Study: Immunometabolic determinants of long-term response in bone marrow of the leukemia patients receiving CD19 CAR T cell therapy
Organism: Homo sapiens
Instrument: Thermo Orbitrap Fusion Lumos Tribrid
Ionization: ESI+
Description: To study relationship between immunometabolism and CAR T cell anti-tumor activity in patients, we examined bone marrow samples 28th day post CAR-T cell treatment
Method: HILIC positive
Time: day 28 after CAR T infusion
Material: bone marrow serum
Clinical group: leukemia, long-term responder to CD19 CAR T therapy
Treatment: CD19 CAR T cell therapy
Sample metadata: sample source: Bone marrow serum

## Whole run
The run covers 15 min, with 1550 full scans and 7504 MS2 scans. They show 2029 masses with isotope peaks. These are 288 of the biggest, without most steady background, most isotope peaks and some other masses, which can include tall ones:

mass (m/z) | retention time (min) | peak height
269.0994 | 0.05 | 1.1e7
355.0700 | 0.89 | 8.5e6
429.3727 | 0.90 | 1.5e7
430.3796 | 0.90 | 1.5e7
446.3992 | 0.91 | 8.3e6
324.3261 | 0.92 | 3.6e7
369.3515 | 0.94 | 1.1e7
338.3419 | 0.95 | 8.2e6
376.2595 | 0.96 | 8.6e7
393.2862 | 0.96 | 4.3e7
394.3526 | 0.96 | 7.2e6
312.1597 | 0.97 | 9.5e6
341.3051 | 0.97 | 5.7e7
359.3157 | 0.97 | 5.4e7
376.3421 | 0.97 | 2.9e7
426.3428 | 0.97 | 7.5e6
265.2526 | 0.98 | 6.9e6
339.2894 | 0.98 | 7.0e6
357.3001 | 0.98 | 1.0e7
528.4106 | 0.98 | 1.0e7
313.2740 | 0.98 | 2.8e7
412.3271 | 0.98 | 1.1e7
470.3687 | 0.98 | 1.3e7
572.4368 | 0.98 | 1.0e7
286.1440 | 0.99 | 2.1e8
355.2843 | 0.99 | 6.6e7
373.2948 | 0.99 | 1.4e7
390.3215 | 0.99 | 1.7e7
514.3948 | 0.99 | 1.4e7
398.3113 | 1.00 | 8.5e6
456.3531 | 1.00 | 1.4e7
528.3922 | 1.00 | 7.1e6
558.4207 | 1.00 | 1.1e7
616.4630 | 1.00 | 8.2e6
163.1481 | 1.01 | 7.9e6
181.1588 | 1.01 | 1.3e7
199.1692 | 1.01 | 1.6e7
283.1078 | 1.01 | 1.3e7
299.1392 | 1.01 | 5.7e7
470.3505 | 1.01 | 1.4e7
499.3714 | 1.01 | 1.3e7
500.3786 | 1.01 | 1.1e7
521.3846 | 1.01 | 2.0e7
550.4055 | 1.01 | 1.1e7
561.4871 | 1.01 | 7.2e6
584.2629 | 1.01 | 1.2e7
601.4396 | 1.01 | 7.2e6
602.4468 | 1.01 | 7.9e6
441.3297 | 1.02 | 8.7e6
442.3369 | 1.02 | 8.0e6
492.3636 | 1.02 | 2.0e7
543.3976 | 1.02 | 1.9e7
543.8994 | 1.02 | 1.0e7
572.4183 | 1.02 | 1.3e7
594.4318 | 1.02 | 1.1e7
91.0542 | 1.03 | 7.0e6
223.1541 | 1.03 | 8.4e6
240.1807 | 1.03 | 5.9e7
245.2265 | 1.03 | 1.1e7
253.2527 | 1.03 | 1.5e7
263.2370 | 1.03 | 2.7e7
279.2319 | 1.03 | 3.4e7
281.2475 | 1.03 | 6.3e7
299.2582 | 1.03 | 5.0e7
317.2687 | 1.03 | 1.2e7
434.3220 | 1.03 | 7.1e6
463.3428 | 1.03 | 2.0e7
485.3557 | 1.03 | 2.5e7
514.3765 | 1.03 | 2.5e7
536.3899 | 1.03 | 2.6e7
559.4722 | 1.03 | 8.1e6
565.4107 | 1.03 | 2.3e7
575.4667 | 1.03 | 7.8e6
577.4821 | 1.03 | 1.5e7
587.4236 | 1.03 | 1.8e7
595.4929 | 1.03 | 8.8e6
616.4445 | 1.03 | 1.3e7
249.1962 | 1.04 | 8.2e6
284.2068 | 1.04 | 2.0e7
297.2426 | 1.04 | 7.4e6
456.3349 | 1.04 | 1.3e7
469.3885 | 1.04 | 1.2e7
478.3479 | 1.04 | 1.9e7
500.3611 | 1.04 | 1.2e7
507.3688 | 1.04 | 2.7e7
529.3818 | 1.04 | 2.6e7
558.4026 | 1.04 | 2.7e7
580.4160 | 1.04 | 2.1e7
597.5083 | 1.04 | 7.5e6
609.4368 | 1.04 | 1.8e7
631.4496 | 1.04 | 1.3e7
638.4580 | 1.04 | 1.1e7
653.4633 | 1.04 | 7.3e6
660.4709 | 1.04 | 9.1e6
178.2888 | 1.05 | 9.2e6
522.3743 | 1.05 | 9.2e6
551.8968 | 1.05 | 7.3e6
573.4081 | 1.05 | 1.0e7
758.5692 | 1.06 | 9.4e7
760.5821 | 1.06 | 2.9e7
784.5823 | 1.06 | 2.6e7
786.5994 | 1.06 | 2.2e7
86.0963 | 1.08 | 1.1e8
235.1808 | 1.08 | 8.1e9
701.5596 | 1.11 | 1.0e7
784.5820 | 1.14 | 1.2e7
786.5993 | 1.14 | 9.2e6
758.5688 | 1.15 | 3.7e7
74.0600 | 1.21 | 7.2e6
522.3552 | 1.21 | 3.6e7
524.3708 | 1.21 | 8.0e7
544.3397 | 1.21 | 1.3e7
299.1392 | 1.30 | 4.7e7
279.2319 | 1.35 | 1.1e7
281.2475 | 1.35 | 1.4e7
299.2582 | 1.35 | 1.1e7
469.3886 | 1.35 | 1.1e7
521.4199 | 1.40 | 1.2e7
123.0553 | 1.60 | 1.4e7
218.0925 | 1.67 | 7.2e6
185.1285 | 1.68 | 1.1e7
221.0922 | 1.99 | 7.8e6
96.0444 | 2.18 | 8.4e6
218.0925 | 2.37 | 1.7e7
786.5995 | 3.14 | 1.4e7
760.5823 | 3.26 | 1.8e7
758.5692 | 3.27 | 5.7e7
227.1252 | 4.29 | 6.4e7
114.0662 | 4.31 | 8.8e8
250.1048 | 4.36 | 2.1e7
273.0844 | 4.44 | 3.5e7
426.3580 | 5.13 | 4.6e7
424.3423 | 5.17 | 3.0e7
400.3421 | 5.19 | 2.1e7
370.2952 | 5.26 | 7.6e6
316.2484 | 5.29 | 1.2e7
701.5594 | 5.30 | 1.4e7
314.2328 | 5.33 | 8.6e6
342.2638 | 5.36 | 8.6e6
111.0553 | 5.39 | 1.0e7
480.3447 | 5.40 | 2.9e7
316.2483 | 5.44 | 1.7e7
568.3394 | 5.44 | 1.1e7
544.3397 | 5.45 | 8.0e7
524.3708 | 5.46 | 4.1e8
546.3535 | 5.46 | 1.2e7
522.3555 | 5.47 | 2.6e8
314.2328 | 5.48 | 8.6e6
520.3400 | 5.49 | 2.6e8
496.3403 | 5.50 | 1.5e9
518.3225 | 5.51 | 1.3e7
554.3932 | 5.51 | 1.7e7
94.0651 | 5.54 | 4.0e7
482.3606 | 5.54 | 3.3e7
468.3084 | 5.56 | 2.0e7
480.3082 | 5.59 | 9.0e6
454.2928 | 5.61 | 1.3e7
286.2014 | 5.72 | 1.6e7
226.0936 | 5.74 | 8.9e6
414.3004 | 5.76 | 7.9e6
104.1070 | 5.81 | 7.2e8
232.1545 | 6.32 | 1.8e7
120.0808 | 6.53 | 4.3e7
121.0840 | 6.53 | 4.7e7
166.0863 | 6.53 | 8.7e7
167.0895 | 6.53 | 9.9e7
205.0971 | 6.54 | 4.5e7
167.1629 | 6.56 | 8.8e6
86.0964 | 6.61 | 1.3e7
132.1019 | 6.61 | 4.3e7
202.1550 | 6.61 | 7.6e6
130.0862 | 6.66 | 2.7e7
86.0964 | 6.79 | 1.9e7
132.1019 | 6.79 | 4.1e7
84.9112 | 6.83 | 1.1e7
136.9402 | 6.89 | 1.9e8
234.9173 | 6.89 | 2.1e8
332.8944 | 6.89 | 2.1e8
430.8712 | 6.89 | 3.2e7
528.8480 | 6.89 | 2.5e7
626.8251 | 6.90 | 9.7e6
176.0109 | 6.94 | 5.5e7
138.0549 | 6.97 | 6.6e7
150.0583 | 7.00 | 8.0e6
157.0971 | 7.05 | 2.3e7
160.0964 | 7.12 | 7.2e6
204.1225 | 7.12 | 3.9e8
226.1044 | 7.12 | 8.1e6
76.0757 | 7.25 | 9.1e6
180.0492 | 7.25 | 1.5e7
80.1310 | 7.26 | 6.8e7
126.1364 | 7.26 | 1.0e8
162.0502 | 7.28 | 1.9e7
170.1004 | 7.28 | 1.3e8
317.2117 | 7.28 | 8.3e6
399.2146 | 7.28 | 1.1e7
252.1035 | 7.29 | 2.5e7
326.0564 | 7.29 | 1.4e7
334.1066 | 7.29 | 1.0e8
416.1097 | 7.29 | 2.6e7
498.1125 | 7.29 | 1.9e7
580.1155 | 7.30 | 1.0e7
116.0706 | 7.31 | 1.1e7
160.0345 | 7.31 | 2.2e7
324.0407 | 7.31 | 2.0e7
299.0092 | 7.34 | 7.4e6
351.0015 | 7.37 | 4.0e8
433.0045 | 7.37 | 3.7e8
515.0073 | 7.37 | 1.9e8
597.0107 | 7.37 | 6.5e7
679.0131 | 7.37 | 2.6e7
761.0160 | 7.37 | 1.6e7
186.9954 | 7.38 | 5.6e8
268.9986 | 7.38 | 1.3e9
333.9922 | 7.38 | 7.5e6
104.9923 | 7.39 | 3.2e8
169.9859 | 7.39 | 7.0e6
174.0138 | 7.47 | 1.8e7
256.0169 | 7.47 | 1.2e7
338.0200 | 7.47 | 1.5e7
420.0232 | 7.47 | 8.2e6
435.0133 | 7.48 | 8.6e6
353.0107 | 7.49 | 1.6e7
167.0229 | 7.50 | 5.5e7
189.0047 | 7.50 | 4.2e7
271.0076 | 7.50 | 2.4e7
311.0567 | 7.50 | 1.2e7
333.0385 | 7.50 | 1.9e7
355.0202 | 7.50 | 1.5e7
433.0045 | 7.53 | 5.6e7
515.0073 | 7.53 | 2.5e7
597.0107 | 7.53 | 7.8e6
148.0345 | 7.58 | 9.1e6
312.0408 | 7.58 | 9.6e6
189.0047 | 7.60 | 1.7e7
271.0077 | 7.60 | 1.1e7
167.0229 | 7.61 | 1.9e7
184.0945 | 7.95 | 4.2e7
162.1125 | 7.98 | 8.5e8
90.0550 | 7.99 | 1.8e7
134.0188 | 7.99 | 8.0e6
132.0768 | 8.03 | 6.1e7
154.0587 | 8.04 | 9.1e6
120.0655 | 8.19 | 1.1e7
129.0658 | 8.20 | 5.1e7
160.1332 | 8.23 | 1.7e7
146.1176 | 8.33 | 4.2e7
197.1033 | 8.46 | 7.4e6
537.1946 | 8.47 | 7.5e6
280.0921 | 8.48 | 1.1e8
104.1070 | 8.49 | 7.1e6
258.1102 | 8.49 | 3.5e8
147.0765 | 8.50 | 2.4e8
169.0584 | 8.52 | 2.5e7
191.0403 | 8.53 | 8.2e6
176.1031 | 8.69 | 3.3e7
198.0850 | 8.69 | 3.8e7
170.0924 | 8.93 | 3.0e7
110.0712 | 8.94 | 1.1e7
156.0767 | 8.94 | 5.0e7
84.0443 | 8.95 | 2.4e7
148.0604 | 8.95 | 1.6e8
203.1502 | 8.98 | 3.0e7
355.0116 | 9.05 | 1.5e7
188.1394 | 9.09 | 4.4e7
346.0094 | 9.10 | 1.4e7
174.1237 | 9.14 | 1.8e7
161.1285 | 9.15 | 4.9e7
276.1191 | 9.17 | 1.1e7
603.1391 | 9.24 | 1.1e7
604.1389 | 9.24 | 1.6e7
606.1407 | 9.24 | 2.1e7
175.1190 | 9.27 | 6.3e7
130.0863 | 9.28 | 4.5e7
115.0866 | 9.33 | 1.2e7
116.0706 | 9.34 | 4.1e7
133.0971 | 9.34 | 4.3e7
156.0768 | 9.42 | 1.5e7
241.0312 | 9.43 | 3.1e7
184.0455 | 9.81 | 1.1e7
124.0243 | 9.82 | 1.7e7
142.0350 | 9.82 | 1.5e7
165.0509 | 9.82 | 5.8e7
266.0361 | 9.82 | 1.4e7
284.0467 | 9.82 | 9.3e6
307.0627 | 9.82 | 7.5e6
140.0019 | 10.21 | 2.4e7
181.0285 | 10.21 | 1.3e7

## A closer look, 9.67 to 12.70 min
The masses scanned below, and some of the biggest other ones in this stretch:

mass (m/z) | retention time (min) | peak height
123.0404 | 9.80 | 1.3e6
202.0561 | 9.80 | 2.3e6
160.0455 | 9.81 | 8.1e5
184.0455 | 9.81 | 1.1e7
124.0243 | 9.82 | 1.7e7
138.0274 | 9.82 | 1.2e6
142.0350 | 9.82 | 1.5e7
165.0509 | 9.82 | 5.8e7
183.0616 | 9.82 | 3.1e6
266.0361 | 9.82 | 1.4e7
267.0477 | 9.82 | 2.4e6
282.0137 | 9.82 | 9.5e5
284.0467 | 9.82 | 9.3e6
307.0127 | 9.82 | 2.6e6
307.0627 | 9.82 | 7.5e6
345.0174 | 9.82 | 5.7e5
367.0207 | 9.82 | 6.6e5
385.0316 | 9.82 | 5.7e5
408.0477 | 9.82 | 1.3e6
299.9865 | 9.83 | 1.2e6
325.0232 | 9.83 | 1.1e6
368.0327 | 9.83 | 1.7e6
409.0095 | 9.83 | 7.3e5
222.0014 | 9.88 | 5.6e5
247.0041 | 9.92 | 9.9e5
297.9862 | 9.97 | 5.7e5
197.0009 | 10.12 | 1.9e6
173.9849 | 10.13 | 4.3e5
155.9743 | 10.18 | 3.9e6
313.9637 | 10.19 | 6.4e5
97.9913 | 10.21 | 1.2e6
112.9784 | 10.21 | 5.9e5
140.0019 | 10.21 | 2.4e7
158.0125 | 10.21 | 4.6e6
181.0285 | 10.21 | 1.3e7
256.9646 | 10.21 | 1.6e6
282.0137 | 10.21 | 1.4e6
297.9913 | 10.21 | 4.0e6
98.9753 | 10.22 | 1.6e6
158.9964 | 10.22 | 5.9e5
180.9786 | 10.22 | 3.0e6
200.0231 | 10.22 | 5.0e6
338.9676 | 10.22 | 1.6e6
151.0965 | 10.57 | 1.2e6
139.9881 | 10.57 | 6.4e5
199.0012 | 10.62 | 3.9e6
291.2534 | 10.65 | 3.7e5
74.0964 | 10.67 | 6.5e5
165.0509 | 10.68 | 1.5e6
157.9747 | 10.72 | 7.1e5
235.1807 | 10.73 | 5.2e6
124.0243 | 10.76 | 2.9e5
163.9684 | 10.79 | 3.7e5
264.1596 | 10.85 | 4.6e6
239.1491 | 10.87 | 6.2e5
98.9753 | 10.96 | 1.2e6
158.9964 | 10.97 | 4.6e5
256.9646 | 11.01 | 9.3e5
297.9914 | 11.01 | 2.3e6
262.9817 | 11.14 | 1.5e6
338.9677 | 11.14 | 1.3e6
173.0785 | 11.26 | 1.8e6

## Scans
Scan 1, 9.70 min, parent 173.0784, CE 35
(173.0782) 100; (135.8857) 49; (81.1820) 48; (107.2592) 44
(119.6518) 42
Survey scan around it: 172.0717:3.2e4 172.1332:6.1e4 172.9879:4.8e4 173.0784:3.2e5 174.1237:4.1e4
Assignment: The ion is C6H14NaO4+. Another ion of the same compound would help confirm this. Much of the strong signal is not assigned to this ion.

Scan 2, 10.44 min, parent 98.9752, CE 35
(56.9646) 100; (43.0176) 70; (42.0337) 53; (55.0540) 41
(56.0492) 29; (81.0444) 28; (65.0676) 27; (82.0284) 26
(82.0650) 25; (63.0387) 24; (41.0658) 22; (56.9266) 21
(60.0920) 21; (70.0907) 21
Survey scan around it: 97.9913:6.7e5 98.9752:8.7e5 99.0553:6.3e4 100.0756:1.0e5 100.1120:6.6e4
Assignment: Mass differences fit C2H2O to 56.9646.

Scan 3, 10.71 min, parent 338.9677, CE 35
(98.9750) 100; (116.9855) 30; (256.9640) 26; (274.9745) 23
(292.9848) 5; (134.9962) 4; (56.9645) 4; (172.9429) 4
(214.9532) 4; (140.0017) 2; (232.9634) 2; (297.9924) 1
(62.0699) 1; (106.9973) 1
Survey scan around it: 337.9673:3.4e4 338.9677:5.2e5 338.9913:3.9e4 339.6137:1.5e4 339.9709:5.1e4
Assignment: Likely inorganic or metal-containing ion.

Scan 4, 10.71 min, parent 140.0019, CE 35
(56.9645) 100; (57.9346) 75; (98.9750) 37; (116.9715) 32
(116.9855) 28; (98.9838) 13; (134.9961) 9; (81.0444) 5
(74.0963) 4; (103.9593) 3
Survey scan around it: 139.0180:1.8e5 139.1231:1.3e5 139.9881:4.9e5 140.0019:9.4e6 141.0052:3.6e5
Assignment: Likely inorganic or metal-containing ion.

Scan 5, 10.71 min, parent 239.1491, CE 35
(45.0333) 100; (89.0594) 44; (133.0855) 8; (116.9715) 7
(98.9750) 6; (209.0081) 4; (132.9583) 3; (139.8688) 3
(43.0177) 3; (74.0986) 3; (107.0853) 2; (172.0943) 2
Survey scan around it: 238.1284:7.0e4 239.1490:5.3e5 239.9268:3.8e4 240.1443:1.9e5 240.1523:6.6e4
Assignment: [M+H]+ of C10H22O6; probably pentaethylene glycol, OCCOCCOCCOCCOCCO or a near isomer. Likely class: Organooxygen compounds.
Peak formulas, by exact mass:
- m/z 45.0333 C2H5O+
- m/z 89.0594 C4H9O2+
- m/z 133.0855 C6H13O3+
Chance of each structure for C10H22O6 [M+H]+:
- pentaethylene glycol, OCCOCCOCCOCCOCCO: 0.48
- other: 0.52

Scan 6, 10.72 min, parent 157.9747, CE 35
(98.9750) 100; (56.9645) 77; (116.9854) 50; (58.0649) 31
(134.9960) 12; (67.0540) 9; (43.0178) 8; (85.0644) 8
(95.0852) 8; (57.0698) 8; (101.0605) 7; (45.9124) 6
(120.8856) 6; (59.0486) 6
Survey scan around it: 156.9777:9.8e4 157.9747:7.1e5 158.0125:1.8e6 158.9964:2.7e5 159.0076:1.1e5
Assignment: Likely inorganic or metal-containing ion. The spectrum may be mixed.

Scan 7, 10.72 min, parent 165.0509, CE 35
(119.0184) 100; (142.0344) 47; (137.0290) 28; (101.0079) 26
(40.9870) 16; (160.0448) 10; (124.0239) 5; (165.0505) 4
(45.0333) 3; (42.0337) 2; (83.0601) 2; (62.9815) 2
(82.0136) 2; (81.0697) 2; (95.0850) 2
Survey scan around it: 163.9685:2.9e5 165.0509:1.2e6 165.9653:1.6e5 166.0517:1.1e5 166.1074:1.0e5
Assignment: Likely magnesium adduct ion: MgC6H9N2O2+.

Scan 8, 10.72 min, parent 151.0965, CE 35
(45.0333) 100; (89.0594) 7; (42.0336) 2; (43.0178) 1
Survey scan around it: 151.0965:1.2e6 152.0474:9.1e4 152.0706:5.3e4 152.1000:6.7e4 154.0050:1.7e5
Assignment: [M+H]+ of C6H14O4, probably Triethylene glycol, OCCOCCOCCO.
Peak formulas, by exact mass:
- m/z 45.0333 C2H5O+
- m/z 89.0594 C4H9O2+
Chance of each structure for C6H14O4 [M+H]+:
- Triethylene glycol, OCCOCCOCCO: 0.77
- other: 0.23

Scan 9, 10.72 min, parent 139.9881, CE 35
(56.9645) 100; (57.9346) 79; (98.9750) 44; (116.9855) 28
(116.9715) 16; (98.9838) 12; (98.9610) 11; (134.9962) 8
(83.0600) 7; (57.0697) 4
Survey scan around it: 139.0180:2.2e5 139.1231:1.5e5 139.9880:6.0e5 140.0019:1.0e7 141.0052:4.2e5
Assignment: Likely inorganic or metal-containing ion. The spectrum may be mixed.

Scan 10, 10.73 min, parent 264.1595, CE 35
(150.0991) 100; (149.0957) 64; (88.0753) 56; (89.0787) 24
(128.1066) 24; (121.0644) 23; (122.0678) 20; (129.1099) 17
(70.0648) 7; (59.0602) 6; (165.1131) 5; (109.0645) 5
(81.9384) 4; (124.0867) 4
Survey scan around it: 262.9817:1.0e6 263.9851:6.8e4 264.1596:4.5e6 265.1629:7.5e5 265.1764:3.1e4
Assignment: C15H22NO3+; most likely C15H21NO3 as [M+H]+. No structure assigned.
Peak formulas, by exact mass:
- m/z 70.0648 C4H8N+
- m/z 88.0753 C4H10NO+
- m/z 109.0645 C7H9O+
- m/z 121.0644 C8H9O+
- m/z 128.1066 C7H14NO+
- m/z 149.0957 C10H13O+
Chance of each structure for C15H21NO3 [M+H]+:
- 1-(4-methoxyphenyl)-2-methyl-2-morpholin-4-ylpropan-1-one, COc1ccc(C(=O)C(C)(C)N2CCOCC2)cc1: 0.27
- 1-(3-methoxyphenyl)-2-methyl-2-morpholin-4-ylpropan-1-one, COc1cccc(C(=O)C(C)(C)N2CCOCC2)c1: 0.05
- 2-(4-methoxyphenyl)-2-methyl-1-morpholin-4-ylpropan-1-one, COc1ccc(C(C)(C)C(=O)N2CCOCC2)cc1: 0.04
- other: 0.64

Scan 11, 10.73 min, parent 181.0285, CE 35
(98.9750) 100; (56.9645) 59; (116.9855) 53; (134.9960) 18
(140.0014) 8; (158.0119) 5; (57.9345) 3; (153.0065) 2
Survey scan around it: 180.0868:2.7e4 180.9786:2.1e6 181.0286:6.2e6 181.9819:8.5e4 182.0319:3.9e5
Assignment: Likely inorganic or metal-containing ion.

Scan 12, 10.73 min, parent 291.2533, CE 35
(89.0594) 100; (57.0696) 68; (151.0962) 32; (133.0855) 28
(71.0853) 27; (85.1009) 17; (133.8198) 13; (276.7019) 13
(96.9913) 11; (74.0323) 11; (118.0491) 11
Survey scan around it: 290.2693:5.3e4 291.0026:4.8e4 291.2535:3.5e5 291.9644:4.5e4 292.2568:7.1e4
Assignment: [M+H]+ of C16H34O4; probably 2-[2-(2-decoxyethoxy)ethoxy]ethanol, CCCCCCCCCCOCCOCCOCCO or a near isomer.
Peak formulas, by exact mass:
- m/z 57.0696 C4H9+
- m/z 71.0853 C5H11+
- m/z 85.1009 C6H13+
- m/z 151.0962 C6H15O4+

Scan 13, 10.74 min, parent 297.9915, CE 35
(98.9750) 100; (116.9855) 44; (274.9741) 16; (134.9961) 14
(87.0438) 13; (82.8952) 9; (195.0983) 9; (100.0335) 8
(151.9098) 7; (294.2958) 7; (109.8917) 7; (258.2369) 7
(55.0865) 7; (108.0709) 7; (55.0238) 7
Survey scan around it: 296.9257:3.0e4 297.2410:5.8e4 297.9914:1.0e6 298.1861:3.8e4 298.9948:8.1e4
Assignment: Likely inorganic or metal-containing ion.

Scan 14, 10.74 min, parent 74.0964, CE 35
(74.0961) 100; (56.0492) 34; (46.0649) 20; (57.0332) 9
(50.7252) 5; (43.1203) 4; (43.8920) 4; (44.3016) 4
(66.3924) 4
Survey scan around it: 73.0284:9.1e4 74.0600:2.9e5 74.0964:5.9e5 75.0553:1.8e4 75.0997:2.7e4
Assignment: The ion is C4H12N+.

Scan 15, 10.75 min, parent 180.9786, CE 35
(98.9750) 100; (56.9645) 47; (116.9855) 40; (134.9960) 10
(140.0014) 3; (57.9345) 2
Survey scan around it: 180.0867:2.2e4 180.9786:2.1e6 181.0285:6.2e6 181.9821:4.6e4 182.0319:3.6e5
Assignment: Likely inorganic or metal-containing ion. The spectrum may be mixed.

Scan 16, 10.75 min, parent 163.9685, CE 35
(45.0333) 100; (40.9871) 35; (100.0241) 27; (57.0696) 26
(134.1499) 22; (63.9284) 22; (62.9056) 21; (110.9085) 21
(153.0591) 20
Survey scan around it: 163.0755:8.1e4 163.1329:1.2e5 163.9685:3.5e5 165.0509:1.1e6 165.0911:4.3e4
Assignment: Unassigned.

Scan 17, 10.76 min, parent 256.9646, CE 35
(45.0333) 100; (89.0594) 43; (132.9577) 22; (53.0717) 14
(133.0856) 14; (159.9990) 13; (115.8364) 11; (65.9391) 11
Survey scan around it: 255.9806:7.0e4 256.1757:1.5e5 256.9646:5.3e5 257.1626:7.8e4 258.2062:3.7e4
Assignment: Small ions: 45.0333 C2H5O+.

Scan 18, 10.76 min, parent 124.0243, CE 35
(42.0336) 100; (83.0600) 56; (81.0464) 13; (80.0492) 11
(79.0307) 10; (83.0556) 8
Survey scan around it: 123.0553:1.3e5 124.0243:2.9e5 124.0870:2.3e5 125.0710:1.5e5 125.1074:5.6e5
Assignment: No confident match or formula. The spectrum may be mixed.

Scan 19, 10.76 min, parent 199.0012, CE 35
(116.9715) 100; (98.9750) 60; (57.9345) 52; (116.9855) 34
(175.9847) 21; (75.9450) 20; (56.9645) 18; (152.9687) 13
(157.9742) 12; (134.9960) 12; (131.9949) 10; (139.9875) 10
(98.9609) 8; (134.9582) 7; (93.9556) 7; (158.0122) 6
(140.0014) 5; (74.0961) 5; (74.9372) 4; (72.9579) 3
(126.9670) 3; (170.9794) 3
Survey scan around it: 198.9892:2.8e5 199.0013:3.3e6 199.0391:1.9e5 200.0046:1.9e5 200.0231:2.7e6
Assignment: Likely inorganic or metal-containing ion.

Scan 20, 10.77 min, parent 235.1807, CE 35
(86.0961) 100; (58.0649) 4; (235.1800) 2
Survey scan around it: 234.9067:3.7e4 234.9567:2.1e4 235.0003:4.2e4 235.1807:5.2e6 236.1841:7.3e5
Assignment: C14H23N2O+; most likely C14H22N2O as [M+H]+. No structure assigned.
Peak formulas, by exact mass:
- m/z 86.0961 C5H12N+
- m/z 235.1800 C14H23N2O+ (precursor)

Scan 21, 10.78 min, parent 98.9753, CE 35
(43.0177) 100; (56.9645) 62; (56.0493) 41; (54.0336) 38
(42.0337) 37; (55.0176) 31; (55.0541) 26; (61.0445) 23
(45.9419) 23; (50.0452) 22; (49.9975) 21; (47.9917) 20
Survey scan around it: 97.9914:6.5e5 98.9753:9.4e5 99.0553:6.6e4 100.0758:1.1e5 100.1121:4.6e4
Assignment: Mass differences fit C2H2O to 56.9645.

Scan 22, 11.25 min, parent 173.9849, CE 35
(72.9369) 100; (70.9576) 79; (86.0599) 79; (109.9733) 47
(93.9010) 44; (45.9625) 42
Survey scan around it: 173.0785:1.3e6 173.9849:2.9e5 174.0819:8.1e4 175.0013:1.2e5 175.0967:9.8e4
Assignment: Likely inorganic or metal-containing ion.

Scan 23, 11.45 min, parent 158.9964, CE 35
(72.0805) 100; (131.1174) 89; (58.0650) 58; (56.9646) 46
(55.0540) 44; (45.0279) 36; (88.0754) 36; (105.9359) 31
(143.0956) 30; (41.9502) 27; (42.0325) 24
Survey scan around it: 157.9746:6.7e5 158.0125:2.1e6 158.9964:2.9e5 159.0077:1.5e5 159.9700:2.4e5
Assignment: Not annotated. The spectrum may be mixed.

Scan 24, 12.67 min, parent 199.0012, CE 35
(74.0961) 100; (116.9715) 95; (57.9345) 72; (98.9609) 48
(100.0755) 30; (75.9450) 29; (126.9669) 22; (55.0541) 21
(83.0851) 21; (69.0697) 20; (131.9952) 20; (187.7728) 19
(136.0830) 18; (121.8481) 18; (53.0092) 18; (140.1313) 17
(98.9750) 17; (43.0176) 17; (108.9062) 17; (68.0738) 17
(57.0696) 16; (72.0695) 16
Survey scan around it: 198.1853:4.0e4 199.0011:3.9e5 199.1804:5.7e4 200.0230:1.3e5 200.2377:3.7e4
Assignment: Likely nickel adduct ion: NiC6H9N2O2+.

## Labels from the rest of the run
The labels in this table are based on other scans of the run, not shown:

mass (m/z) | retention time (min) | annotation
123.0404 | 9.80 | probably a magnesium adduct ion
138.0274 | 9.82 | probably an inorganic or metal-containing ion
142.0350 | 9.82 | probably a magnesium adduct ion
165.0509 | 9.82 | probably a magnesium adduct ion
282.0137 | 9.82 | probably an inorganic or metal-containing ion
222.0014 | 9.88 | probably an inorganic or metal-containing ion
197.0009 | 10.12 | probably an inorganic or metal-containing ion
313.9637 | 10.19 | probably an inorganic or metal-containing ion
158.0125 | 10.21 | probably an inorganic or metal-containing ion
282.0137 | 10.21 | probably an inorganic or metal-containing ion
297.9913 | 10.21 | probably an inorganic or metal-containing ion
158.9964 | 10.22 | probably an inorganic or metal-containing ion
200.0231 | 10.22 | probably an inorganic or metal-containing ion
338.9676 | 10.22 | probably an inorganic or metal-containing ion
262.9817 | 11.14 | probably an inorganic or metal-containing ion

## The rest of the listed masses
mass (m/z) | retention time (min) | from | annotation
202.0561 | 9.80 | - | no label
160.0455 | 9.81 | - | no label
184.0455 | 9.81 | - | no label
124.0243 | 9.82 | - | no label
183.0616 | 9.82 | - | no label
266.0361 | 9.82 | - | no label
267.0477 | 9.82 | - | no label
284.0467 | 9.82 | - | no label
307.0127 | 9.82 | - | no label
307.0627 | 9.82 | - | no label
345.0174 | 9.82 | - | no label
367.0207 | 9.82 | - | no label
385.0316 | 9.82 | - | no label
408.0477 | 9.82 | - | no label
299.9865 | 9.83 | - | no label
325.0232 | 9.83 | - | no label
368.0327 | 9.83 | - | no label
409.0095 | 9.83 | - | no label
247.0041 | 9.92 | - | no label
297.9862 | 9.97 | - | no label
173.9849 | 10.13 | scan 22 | probably an inorganic or metal-containing ion
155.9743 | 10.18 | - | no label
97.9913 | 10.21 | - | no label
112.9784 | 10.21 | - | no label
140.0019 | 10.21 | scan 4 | probably an inorganic or metal-containing ion
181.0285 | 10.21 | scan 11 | probably an inorganic or metal-containing ion
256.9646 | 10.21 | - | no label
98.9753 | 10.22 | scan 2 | no label
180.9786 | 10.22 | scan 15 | probably an inorganic or metal-containing ion
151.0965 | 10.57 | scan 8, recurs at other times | likely Triethylene glycol, C6H14O4 [M+H]+, usually a lab contaminant (perhaps background, or a peak's tail)
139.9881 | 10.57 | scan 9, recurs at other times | probably an inorganic or metal-containing ion (perhaps background, or a peak's tail)
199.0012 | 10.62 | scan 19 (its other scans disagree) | probably an inorganic or metal-containing ion
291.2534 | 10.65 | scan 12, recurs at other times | likely 2-[2-(2-decoxyethoxy)ethoxy]ethanol or an isomer, C16H34O4 [M+H]+, usually a lab contaminant (perhaps background, or a peak's tail)
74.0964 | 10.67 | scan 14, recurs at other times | probably C4H12N+ (perhaps background, or a peak's tail)
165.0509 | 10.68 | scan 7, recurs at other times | probably a magnesium adduct ion (perhaps background, or a peak's tail)
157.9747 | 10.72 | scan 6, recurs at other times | probably an inorganic or metal-containing ion (perhaps background, or a peak's tail)
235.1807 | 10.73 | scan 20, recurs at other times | probably C14H22N2O [M+H]+ (perhaps background, or a peak's tail)
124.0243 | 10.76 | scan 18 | no label
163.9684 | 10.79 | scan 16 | no label
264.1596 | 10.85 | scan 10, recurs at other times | probably C15H21NO3 [M+H]+ (perhaps background, or a peak's tail)
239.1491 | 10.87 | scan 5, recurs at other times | likely pentaethylene glycol or an isomer, C10H22O6 [M+H]+, usually a lab contaminant (perhaps background, or a peak's tail)
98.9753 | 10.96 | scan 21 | no label
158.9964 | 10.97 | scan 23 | no label
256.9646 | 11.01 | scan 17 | no label
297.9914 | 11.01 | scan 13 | probably an inorganic or metal-containing ion
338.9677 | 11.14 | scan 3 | probably an inorganic or metal-containing ion
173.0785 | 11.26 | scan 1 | probably C6H14NaO4+ (the spectrum may be mixed)